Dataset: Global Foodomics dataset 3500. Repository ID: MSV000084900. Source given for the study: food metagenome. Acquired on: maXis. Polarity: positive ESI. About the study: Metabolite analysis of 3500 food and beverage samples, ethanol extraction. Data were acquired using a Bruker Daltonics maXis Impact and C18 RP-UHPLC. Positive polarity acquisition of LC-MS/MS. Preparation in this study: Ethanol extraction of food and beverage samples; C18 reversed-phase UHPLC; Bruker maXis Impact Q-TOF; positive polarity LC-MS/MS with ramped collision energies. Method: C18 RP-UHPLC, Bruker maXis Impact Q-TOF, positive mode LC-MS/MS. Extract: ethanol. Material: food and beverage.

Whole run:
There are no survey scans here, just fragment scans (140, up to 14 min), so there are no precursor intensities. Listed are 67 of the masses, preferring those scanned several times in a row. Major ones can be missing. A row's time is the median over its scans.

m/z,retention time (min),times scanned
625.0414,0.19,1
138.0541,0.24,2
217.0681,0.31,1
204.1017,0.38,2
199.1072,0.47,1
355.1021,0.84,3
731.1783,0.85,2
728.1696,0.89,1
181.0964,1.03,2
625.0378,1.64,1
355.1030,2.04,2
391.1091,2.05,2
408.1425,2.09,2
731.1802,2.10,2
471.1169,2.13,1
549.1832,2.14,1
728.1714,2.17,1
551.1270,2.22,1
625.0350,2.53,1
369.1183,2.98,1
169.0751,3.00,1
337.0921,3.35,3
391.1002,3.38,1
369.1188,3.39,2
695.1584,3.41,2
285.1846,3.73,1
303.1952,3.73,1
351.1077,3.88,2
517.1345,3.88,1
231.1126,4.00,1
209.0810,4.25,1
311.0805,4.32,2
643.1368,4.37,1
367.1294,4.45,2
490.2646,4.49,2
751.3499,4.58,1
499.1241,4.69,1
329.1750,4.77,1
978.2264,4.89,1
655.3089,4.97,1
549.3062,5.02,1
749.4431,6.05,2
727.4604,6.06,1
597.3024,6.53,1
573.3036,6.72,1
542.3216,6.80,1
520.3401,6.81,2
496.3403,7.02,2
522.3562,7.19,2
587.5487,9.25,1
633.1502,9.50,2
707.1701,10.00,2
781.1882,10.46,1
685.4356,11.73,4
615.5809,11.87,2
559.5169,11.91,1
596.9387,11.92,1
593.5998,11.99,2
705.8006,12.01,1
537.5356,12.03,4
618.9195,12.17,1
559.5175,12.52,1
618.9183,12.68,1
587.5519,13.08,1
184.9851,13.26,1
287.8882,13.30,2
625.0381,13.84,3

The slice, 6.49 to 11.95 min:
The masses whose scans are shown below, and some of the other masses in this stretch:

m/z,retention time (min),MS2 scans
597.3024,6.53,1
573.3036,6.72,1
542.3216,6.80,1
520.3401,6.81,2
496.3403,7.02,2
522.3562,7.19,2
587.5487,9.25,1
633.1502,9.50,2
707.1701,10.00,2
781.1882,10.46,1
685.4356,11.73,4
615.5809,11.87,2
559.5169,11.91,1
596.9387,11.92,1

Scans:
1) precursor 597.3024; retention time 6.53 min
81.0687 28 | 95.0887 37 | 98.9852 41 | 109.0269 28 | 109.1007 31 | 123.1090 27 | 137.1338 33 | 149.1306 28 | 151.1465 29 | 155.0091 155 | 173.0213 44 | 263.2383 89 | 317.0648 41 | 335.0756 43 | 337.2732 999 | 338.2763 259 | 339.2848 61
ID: A weak lead: LPI 18:2, C27H49O12P, [M+H]+. A better scan would help confirm this.
Peak assignments:
m/z 155.0091 C3H8O5P+
m/z 317.0648 C16H13O7+
m/z 337.2732 C21H37O3+

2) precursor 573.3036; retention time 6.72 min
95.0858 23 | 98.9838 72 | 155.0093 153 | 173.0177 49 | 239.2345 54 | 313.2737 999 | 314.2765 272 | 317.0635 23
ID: Likely the lipid LPI 16:0 (C25H49O12P, [M+H]+).
Peak assignments:
m/z 98.9838 H4O4P+
m/z 155.0093 C3H8O5P+
m/z 239.2345 C16H31O+
m/z 313.2737 C19H37O3+

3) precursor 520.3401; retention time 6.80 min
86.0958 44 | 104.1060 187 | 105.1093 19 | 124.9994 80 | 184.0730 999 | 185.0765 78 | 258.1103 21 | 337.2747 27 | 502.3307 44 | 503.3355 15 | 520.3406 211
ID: Lipid: LPC 18:2 (C26H50NO7P, [M+H]+).
Peak assignments:
m/z 86.0958 C5H12N+
m/z 104.1060 C5H14NO+
m/z 124.9994 C2H6O4P+
m/z 184.0730 C5H15NO4P+
m/z 520.3406 C26H51NO7P+ precursor

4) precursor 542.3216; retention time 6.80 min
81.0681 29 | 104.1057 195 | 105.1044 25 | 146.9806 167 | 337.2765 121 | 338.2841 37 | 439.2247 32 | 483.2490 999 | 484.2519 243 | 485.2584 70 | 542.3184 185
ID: Appears at about the same time as scan 3, and the two masses fit one molecule, C26H50NO7P, as [M+H]+ there and [M+Na]+ here. So this ion is probably C26H50NNaO7P+.

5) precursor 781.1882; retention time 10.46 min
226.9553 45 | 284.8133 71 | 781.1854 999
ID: Reads as siloxane background ion. A better scan would help confirm this.

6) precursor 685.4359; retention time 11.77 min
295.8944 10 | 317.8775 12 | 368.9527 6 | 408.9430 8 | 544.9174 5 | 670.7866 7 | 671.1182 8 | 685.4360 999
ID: Ion formula probably C42H63NaO4P+. Another ion of the same compound would help confirm this.

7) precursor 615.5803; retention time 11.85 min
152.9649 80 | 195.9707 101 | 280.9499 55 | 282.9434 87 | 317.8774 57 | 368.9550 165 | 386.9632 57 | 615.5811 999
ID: Reads as inorganic or metal-containing ion. A better scan would help confirm this.

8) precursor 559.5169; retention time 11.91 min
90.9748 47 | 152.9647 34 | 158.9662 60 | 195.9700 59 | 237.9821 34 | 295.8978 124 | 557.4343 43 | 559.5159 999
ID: Reads as inorganic or metal-containing ion.

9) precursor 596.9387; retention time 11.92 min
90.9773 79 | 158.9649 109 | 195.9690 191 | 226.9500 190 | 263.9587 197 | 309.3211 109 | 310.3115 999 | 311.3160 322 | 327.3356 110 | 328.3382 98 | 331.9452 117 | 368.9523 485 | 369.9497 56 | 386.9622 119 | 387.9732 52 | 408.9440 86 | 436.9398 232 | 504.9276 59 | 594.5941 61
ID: Reads as inorganic or metal-containing ion.

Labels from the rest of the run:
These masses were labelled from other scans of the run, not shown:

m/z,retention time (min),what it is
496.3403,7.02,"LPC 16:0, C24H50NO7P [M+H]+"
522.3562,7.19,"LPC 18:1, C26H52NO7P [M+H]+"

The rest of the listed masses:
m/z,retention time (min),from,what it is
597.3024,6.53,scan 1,"tentatively LPI 18:2, C27H49O12P [M+H]+"
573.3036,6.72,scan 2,"likely LPI 16:0, C25H49O12P [M+H]+"
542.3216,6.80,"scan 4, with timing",probably [M+Na]+ of the molecule that gives 520.3401 (LPC 18:2)
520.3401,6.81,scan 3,"LPC 18:2, C26H50NO7P [M+H]+"
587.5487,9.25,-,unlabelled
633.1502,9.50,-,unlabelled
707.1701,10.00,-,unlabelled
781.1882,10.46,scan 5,probably a siloxane background ion
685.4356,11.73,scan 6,tentatively C42H63NaO4P+
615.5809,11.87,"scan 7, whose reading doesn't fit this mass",unlabelled
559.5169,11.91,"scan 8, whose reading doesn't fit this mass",unlabelled
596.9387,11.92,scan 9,probably an inorganic or metal-containing ion

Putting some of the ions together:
- At 6.81 min, 2 masses probably come from one molecule, LPC 18:2 (C26H50NO7P): 520.3401 [M+H]+ and 542.3216 [M+Na]+.